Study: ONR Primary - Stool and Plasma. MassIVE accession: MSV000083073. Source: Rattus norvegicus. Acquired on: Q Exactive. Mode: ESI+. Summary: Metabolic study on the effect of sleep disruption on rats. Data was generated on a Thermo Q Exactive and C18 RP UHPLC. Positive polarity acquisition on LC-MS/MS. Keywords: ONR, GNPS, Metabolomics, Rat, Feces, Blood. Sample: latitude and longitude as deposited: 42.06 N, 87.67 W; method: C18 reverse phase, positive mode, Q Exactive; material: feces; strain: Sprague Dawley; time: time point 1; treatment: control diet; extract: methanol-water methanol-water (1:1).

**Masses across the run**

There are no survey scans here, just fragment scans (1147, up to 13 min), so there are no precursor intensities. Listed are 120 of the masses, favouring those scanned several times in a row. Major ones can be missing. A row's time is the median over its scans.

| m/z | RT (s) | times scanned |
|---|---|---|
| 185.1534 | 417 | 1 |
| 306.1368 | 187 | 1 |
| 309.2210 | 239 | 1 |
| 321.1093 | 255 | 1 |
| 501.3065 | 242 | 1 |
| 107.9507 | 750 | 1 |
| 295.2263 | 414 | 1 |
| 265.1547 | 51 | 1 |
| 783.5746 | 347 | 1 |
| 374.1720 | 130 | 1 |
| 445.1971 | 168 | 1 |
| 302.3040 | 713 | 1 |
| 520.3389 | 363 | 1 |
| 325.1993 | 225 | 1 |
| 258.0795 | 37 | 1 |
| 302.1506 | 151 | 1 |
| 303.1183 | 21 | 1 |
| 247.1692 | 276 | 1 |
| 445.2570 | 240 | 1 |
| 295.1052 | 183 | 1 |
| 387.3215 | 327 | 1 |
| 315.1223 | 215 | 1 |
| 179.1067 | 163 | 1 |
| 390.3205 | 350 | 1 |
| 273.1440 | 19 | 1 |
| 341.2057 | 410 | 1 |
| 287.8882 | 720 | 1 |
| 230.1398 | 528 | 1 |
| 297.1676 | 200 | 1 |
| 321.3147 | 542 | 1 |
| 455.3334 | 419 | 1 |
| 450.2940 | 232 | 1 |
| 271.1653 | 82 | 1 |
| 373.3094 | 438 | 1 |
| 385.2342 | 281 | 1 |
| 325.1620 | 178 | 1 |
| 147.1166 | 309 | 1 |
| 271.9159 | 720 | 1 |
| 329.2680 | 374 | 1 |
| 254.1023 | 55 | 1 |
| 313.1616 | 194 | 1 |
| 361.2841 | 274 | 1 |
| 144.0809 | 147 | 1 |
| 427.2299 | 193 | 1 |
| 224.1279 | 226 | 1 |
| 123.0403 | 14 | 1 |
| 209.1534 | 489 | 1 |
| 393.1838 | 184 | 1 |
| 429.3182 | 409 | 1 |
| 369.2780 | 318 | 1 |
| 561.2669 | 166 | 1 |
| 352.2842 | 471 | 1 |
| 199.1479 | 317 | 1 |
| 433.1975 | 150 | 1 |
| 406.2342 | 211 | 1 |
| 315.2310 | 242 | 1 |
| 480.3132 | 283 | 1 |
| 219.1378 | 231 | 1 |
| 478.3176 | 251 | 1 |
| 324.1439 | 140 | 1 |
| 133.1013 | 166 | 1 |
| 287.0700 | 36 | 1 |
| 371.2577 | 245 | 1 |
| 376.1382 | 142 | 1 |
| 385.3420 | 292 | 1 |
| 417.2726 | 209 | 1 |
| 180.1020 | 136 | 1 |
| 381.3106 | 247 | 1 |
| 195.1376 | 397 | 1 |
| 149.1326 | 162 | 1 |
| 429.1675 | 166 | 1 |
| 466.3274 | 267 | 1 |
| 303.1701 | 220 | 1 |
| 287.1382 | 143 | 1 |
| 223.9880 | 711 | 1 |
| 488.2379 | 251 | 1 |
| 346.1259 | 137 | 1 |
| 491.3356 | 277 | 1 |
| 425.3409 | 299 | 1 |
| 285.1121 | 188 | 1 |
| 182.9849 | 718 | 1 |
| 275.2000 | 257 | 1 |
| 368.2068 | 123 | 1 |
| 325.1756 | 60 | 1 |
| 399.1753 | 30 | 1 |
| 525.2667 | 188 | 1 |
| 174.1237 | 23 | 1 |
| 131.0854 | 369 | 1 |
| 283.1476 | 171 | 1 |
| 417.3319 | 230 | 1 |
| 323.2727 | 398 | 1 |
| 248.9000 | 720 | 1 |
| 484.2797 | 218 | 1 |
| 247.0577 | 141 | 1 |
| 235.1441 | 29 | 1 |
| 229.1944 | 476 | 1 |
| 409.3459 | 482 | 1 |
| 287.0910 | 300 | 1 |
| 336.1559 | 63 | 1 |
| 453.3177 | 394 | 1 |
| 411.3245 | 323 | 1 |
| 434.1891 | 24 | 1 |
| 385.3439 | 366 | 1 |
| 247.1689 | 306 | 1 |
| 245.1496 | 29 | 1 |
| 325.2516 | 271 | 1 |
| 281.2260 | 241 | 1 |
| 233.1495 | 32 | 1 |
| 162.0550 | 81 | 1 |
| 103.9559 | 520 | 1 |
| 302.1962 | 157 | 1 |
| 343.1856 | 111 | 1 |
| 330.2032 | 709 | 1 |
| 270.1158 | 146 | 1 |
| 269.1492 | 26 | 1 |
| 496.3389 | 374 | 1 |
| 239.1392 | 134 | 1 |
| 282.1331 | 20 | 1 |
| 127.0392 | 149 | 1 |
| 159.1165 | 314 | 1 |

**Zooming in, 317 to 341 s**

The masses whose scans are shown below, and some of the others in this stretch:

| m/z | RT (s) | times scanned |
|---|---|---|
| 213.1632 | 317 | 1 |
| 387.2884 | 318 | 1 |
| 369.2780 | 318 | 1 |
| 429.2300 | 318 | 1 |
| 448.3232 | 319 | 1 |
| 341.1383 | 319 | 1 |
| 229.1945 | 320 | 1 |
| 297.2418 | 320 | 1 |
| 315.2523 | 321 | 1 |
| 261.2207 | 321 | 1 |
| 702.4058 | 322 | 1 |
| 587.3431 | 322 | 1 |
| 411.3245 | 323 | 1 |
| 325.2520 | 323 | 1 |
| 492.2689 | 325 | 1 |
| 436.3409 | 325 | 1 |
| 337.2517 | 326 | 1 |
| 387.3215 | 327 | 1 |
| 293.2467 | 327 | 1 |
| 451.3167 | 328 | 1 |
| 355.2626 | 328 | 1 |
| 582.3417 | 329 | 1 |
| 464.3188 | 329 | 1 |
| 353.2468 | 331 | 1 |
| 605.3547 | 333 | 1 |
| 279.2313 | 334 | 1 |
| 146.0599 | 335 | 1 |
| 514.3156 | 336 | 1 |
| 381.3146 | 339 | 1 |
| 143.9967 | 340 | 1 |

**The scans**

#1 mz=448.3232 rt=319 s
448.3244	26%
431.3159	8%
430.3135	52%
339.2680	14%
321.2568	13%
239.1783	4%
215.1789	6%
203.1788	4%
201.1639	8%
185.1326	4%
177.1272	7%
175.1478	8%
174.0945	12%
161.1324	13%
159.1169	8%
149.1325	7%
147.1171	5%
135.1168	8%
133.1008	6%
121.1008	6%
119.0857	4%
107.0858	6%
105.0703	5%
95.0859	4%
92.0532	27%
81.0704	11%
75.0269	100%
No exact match. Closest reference: Met-HDCA, CSCCC(NC(=O)CCC(C)C1CCC2C3CC(O)C4CC(O)CCC4(C)C3CCC12C)C(=O)O ([M+H-H2O]+ 506.3299), shifted by -58.0055 (-C2H2O2). Ion formula C27H46NO2S+. The link is tentative.
Annotated peaks:
  448.3244 precursor
  430.3135 C27H44NOS+ (H2O lost)
  339.2680 C24H35O+
  215.1789 C16H23+
  201.1639 C15H21+
  185.1326 C14H17+
  177.1272 C12H17O+
  175.1478 C13H19+
  174.0945 C8H16NOS+
  161.1324 C12H17+
  159.1169 C12H15+
  149.1325 C11H17+
  147.1171 C11H15+
  135.1168 C10H15+
  133.1008 C10H13+
  121.1008 C9H13+
  119.0857 C9H11+
  107.0858 C8H11+
  105.0703 C8H9+
  95.0859 C7H11+
  92.0532 C3H10NS+
  81.0704 C6H9+
  75.0269 C3H7S+

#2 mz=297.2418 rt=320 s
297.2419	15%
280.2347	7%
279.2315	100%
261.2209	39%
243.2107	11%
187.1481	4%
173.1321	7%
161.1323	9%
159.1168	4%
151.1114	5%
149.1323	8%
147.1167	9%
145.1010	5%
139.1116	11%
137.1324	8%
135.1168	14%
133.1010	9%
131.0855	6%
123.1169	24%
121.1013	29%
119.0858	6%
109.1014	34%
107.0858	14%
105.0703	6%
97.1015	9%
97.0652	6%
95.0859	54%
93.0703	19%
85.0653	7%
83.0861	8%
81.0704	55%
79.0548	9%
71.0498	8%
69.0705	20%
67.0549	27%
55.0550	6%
Ion formula C18H33O3+; adduct and structure open. Confidence 1.00.
Annotated peaks:
  297.2419 precursor
  279.2315 C18H31O2+ (H2O lost)
  261.2209 C18H29O+ (2 H2O lost)
  243.2107 C18H27+ (3 H2O lost)
  161.1323 C12H17+
  159.1168 C12H15+
  151.1114 C10H15O+
  149.1323 C11H17+
  147.1167 C11H15+
  145.1010 C11H13+
  139.1116 C9H15O+
  137.1324 C10H17+
  135.1168 C10H15+
  133.1010 C10H13+
  131.0855 C10H11+
  123.1169 C9H15+
  121.1013 C9H13+
  119.0858 C9H11+
  109.1014 C8H13+
  107.0858 C8H11+
  105.0703 C8H9+
  97.1015 C7H13+
  97.0652 C6H9O+
  95.0859 C7H11+
  93.0703 C7H9+
  85.0653 C5H9O+
  83.0861 C6H11+
  81.0704 C6H9+
  79.0548 C6H7+
  71.0498 C4H7O+
  69.0705 C5H9+
  67.0549 C5H7+
  55.0550 C4H7+

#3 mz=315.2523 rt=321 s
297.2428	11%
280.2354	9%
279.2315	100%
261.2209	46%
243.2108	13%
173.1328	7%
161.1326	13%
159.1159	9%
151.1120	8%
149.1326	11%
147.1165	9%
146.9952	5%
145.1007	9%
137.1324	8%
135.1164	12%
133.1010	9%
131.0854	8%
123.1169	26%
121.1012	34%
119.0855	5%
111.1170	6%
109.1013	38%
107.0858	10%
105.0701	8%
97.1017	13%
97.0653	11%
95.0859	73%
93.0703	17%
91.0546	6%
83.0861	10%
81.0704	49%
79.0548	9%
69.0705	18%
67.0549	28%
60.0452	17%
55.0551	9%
Ion formula C18H35O4+; adduct and structure open. Confidence 1.00.
Annotated peaks:
  297.2428 C18H33O3+ (H2O lost)
  279.2315 C18H31O2+ (2 H2O lost)
  261.2209 C18H29O+ (3 H2O lost)
  243.2108 C18H27+
  173.1328 C13H17+
  161.1326 C12H17+
  151.1120 C10H15O+
  149.1326 C11H17+
  147.1165 C11H15+
  145.1007 C11H13+
  137.1324 C10H17+
  135.1164 C10H15+
  133.1010 C10H13+
  131.0854 C10H11+
  123.1169 C9H15+
  121.1012 C9H13+
  119.0855 C9H11+
  111.1170 C8H15+
  109.1013 C8H13+
  107.0858 C8H11+
  105.0701 C8H9+
  97.1017 C7H13+
  97.0653 C6H9O+
  95.0859 C7H11+
  93.0703 C7H9+
  91.0546 C7H7+
  83.0861 C6H11+
  81.0704 C6H9+
  79.0548 C6H7+
  69.0705 C5H9+
  67.0549 C5H7+
  55.0551 C4H7+

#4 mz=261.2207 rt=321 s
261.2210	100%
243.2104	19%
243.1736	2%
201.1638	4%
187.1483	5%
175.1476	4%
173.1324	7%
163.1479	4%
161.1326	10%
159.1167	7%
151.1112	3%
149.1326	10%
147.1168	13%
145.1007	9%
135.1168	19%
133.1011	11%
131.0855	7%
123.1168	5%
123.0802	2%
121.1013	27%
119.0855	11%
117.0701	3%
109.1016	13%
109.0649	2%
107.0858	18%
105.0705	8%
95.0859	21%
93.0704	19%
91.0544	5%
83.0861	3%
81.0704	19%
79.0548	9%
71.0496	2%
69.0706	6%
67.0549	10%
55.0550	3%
Ion formula C18H29O+; adduct and structure open. Confidence 1.00.
Annotated peaks:
  261.2210 precursor
  243.2104 C18H27+ (H2O lost)
  201.1638 C15H21+ (C3H8O lost)
  187.1483 C14H19+ (C4H10O lost)
  175.1476 C13H19+ (C5H10O lost)
  173.1324 C13H17+ (C5H12O lost)
  163.1479 C12H19+ (C6H10O lost)
  161.1326 C12H17+
  159.1167 C12H15+
  151.1112 C10H15O+
  149.1326 C11H17+
  147.1168 C11H15+
  145.1007 C11H13+
  135.1168 C10H15+
  133.1011 C10H13+
  131.0855 C10H11+
  123.1168 C9H15+
  123.0802 C8H11O+
  121.1013 C9H13+
  119.0855 C9H11+
  117.0701 C9H9+
  109.1016 C8H13+
  109.0649 C7H9O+
  107.0858 C8H11+
  105.0705 C8H9+
  95.0859 C7H11+
  93.0704 C7H9+
  91.0544 C7H7+
  83.0861 C6H11+
  81.0704 C6H9+
  79.0548 C6H7+
  71.0496 C4H7O+
  69.0706 C5H9+
  67.0549 C5H7+
  55.0550 C4H7+

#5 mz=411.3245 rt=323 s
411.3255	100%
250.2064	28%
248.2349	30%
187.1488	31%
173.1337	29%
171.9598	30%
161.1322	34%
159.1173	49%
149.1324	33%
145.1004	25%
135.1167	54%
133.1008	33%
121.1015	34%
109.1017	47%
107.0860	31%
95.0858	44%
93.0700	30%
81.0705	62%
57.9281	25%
Ion formula C28H43O2+; adduct and structure open. Confidence 0.99.
Annotated peaks:
  411.3255 precursor
  187.1488 C14H19+
  173.1337 C13H17+
  161.1322 C12H17+
  159.1173 C12H15+
  149.1324 C11H17+
  145.1004 C11H13+
  135.1167 C10H15+
  133.1008 C10H13+
  121.1015 C9H13+
  109.1017 C8H13+
  107.0860 C8H11+
  95.0858 C7H11+
  93.0700 C7H9+
  81.0705 C6H9+

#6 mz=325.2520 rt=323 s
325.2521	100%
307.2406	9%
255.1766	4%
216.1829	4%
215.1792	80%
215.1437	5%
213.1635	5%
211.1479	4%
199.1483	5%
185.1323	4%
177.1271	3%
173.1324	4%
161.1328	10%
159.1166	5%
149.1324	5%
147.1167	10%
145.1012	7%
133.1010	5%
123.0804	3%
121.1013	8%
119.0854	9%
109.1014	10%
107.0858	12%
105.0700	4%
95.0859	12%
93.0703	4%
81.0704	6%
Ion formula C23H33O+; adduct and structure open. Confidence 0.99.
Annotated peaks:
  325.2521 precursor
  215.1792 C16H23+
  215.1437 C15H19O+
  213.1635 C16H21+
  211.1479 C16H19+
  199.1483 C15H19+
  185.1323 C14H17+
  177.1271 C12H17O+
  173.1324 C13H17+
  161.1328 C12H17+
  159.1166 C12H15+
  149.1324 C11H17+
  147.1167 C11H15+
  145.1012 C11H13+
  133.1010 C10H13+
  123.0804 C8H11O+
  121.1013 C9H13+
  119.0854 C9H11+
  109.1014 C8H13+
  107.0858 C8H11+
  105.0700 C8H9+
  95.0859 C7H11+
  93.0703 C7H9+
  81.0704 C6H9+

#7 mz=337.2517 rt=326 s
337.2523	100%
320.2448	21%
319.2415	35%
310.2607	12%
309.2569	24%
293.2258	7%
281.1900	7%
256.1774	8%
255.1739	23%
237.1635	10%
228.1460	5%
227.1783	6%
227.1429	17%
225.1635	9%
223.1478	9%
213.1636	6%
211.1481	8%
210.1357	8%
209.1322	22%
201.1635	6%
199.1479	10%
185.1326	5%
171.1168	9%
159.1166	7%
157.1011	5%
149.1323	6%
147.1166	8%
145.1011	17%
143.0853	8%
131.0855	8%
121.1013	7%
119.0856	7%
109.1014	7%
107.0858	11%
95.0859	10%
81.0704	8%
Ion formula C24H33O+; adduct and structure open. Confidence 0.90.
Annotated peaks:
  337.2523 precursor
  319.2415 C24H31+ (H2O lost)
  293.2258 C22H29+ (C2H4O lost)
  281.1900 C20H25O+ (C4H8 lost)
  255.1739 C18H23O+ (C6H10 lost)
  237.1635 C18H21+
  227.1429 C16H19O+
  225.1635 C17H21+
  223.1478 C17H19+
  213.1636 C16H21+
  211.1481 C16H19+
  209.1322 C16H17+
  201.1635 C15H21+
  199.1479 C15H19+
  185.1326 C14H17+
  171.1168 C13H15+
  159.1166 C12H15+
  157.1011 C12H13+
  149.1323 C11H17+
  147.1166 C11H15+
  145.1011 C11H13+
  143.0853 C11H11+
  131.0855 C10H11+
  121.1013 C9H13+
  119.0856 C9H11+
  109.1014 C8H13+
  107.0858 C8H11+
  95.0859 C7H11+
  81.0704 C6H9+

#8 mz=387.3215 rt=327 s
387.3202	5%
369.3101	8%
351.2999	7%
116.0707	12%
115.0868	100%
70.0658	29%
Tentative: 3-hydroxyhexadecanoyl ornithine (C21H42N2O4, [M+H]+), C(C(=O)NC(CCCN)C(=O)O)C(O)CCCCCCCCCCCCC, or a close isomer. Could also be (3-hydroxypentadecanoyl)lysine.
Annotated peaks:
  387.3202 precursor
  351.2999 C21H39N2O2+ (2 H2O lost)
  116.0707 C5H10NO2+
  115.0868 C5H11N2O+
  70.0658 C4H8N+

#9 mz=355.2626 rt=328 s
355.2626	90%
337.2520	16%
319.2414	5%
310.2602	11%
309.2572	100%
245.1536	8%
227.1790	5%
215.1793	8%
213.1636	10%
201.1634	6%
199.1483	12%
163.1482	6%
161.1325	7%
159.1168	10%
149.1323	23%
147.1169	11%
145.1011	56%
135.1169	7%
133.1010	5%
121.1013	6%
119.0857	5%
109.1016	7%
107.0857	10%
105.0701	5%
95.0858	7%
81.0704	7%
Ion formula C24H35O2+; adduct and structure open. Confidence 1.00. Class: Steroids and steroid derivatives.
Annotated peaks:
  355.2626 precursor
  337.2520 C24H33O+ (H2O lost)
  319.2414 C24H31+ (2 H2O lost)
  309.2572 C23H33+ (CH2O2 lost)
  245.1536 C16H21O2+
  227.1790 C17H23+
  215.1793 C16H23+
  213.1636 C16H21+
  201.1634 C15H21+
  199.1483 C15H19+
  163.1482 C12H19+
  161.1325 C12H17+
  159.1168 C12H15+
  149.1323 C11H17+
  147.1169 C11H15+
  145.1011 C11H13+
  135.1169 C10H15+
  133.1010 C10H13+
  121.1013 C9H13+
  119.0857 C9H11+
  109.1016 C8H13+
  107.0857 C8H11+
  105.0701 C8H9+
  95.0858 C7H11+
  81.0704 C6H9+

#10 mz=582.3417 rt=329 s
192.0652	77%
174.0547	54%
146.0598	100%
C34H48NO7+; most likely C34H47NO7 as [M+H]+. No structure assigned. Confidence 0.94. Class: Steroids and steroid derivatives.
Chance of each structure for C34H47NO7 [M+H]+:
  CC(CCC(=O)O)C1CCC2C3C(O)CC4CC(OC(=O)CC5C(=O)Nc6ccccc65)CCC4(C)C3CC(O)C12C (in silico): 17%
  other: 83%
Annotated peaks:
  192.0652 C10H10NO3+
  174.0547 C10H8NO2+
  146.0598 C9H8NO+

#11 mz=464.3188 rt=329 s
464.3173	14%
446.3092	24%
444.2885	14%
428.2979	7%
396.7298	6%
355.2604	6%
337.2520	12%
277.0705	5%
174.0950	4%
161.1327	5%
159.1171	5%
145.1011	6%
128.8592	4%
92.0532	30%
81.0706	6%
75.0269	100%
C27H46NO3S+; most likely C27H45NO3S as [M+H]+. No structure assigned. Confidence 0.92.
Chance of each structure for C27H45NO3S [M+H]+:
  CSCCNC(=O)CCC(C)C1CCC2C3C(=O)CC4CC(O)CCC4(C)C3CCC12C (in silico): 15%
  other: 85%
Annotated peaks:
  464.3173 precursor
  446.3092 C27H44NO2S+ (H2O lost)
  428.2979 C27H42NOS+ (2 H2O lost)
  337.2520 C24H33O+
  174.0950 C8H16NOS+
  161.1327 C12H17+
  159.1171 C12H15+
  145.1011 C11H13+
  92.0532 C3H10NS+
  81.0706 C6H9+
  75.0269 C3H7S+

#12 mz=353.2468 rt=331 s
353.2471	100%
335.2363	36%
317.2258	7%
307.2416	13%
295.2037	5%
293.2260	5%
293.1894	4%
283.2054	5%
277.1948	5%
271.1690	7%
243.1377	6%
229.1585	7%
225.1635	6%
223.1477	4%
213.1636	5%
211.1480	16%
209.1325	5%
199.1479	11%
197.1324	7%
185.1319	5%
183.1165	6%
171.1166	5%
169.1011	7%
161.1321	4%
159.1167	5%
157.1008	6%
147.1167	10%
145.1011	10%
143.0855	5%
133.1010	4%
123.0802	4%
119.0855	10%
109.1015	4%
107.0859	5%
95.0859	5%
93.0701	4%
Ion formula C24H33O2+; adduct and structure open. Confidence 1.00. Class: Steroids and steroid derivatives.
Annotated peaks:
  353.2471 precursor
  335.2363 C24H31O+ (H2O lost)
  317.2258 C24H29+ (2 H2O lost)
  307.2416 C23H31+ (CH2O2 lost)
  293.2260 C22H29+ (C2H4O2 lost)
  293.1894 C21H25O+ (C3H8O lost)
  283.2054 C20H27O+ (C4H6O lost)
  277.1948 C21H25+ (C3H8O2 lost)
  271.1690 C18H23O2+ (C6H10 lost)
  243.1377 C16H19O2+
  229.1585 C16H21O+
  225.1635 C17H21+
  223.1477 C17H19+
  213.1636 C16H21+
  211.1480 C16H19+
  209.1325 C16H17+
  199.1479 C15H19+
  197.1324 C15H17+
  185.1319 C14H17+
  183.1165 C14H15+
  171.1166 C13H15+
  169.1011 C13H13+
  161.1321 C12H17+
  159.1167 C12H15+
  157.1008 C12H13+
  147.1167 C11H15+
  145.1011 C11H13+
  143.0855 C11H11+
  133.1010 C10H13+
  123.0802 C8H11O+
  119.0855 C9H11+
  109.1015 C8H13+
  107.0859 C8H11+
  95.0859 C7H11+
  93.0701 C7H9+

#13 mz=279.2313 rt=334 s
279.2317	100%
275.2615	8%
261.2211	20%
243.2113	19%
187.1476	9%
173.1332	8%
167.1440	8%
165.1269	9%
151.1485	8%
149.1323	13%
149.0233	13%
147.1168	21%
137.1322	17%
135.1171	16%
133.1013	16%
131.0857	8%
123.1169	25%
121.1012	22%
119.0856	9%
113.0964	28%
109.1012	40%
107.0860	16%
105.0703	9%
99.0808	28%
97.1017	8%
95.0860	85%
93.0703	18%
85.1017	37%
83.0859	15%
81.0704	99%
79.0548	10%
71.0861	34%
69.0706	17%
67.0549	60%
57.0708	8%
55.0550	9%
Ion formula C18H31O2+; adduct and structure open. Confidence 1.00. Class: Fatty Acyls.
Annotated peaks:
  279.2317 precursor
  261.2211 C18H29O+ (H2O lost)
  243.2113 C18H27+ (2 H2O lost)
  167.1440 C11H19O+
  165.1269 C11H17O+
  151.1485 C11H19+
  149.1323 C11H17+
  147.1168 C11H15+
  137.1322 C10H17+
  135.1171 C10H15+
  133.1013 C10H13+
  131.0857 C10H11+
  123.1169 C9H15+
  121.1012 C9H13+
  119.0856 C9H11+
  113.0964 C7H13O+
  109.1012 C8H13+
  107.0860 C8H11+
  105.0703 C8H9+
  99.0808 C6H11O+
  97.1017 C7H13+
  95.0860 C7H11+
  93.0703 C7H9+
  85.1017 C6H13+
  83.0859 C6H11+
  81.0704 C6H9+
  79.0548 C6H7+
  71.0861 C5H11+
  69.0706 C5H9+
  67.0549 C5H7+
  57.0708 C4H9+
  55.0550 C4H7+

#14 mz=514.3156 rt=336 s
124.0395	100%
Ion formula C30H44NO6+; adduct and structure open. Confidence 0.97. Class: Steroids and steroid derivatives.
Annotated peaks:
  124.0395 C6H6NO2+

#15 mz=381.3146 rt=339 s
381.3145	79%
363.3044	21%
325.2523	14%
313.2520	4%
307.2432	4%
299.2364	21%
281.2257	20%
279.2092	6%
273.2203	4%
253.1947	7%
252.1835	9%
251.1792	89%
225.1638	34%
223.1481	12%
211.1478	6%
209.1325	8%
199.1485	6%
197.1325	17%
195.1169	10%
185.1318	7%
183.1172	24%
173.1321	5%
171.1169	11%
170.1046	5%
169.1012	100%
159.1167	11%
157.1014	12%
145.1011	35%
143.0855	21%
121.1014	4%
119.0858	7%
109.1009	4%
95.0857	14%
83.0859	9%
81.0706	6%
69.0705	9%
Ion formula C27H41O+; adduct and structure open. Confidence 0.99.
Annotated peaks:
  381.3145 precursor
  363.3044 C27H39+ (H2O lost)
  325.2523 C23H33O+ (C4H8 lost)
  313.2520 C22H33O+ (C5H8 lost)
  307.2432 C23H31+ (C4H10O lost)
  299.2364 C21H31O+ (C6H10 lost)
  253.1947 C19H25+
  251.1792 C19H23+
  225.1638 C17H21+
  223.1481 C17H19+
  211.1478 C16H19+
  209.1325 C16H17+
  199.1485 C15H19+
  197.1325 C15H17+
  195.1169 C15H15+
  185.1318 C14H17+
  183.1172 C14H15+
  173.1321 C13H17+
  171.1169 C13H15+
  169.1012 C13H13+
  159.1167 C12H15+
  157.1014 C12H13+
  145.1011 C11H13+
  143.0855 C11H11+
  121.1014 C9H13+
  119.0858 C9H11+
  109.1009 C8H13+
  95.0857 C7H11+
  83.0859 C6H11+
  81.0706 C6H9+
  69.0705 C5H9+

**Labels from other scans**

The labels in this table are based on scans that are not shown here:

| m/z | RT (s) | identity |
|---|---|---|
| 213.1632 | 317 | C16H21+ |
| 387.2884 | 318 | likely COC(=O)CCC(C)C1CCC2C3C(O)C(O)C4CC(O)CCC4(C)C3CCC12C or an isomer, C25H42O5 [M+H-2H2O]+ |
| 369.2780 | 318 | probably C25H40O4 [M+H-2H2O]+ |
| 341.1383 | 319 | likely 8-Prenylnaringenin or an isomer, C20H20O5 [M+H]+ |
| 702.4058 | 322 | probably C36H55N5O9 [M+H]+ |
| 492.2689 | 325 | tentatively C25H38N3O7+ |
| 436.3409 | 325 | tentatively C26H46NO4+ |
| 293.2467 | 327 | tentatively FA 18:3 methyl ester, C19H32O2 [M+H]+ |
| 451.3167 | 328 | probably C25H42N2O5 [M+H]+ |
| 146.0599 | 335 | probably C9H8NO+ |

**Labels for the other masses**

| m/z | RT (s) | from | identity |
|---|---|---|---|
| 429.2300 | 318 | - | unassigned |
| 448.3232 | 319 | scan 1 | C27H46NO2S+ |
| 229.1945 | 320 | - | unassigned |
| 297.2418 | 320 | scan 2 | C18H33O3+ |
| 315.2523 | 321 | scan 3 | C18H35O4+ |
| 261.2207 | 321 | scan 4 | C18H29O+ |
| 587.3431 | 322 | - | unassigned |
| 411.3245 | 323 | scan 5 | C28H43O2+ |
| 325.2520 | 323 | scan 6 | C23H33O+ |
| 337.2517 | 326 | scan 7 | C24H33O+ |
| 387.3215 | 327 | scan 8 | tentatively 3-hydroxyhexadecanoyl ornithine or an isomer, C21H42N2O4 [M+H]+ |
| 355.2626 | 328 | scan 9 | C24H35O2+ |
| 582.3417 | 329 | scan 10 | probably C34H47NO7 [M+H]+ |
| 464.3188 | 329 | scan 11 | probably C27H45NO3S [M+H]+ |
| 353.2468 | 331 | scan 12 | C24H33O2+ |
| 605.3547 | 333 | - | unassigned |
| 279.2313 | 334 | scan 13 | C18H31O2+ |
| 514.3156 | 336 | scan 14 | C30H44NO6+ |
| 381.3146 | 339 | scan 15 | C27H41O+ |
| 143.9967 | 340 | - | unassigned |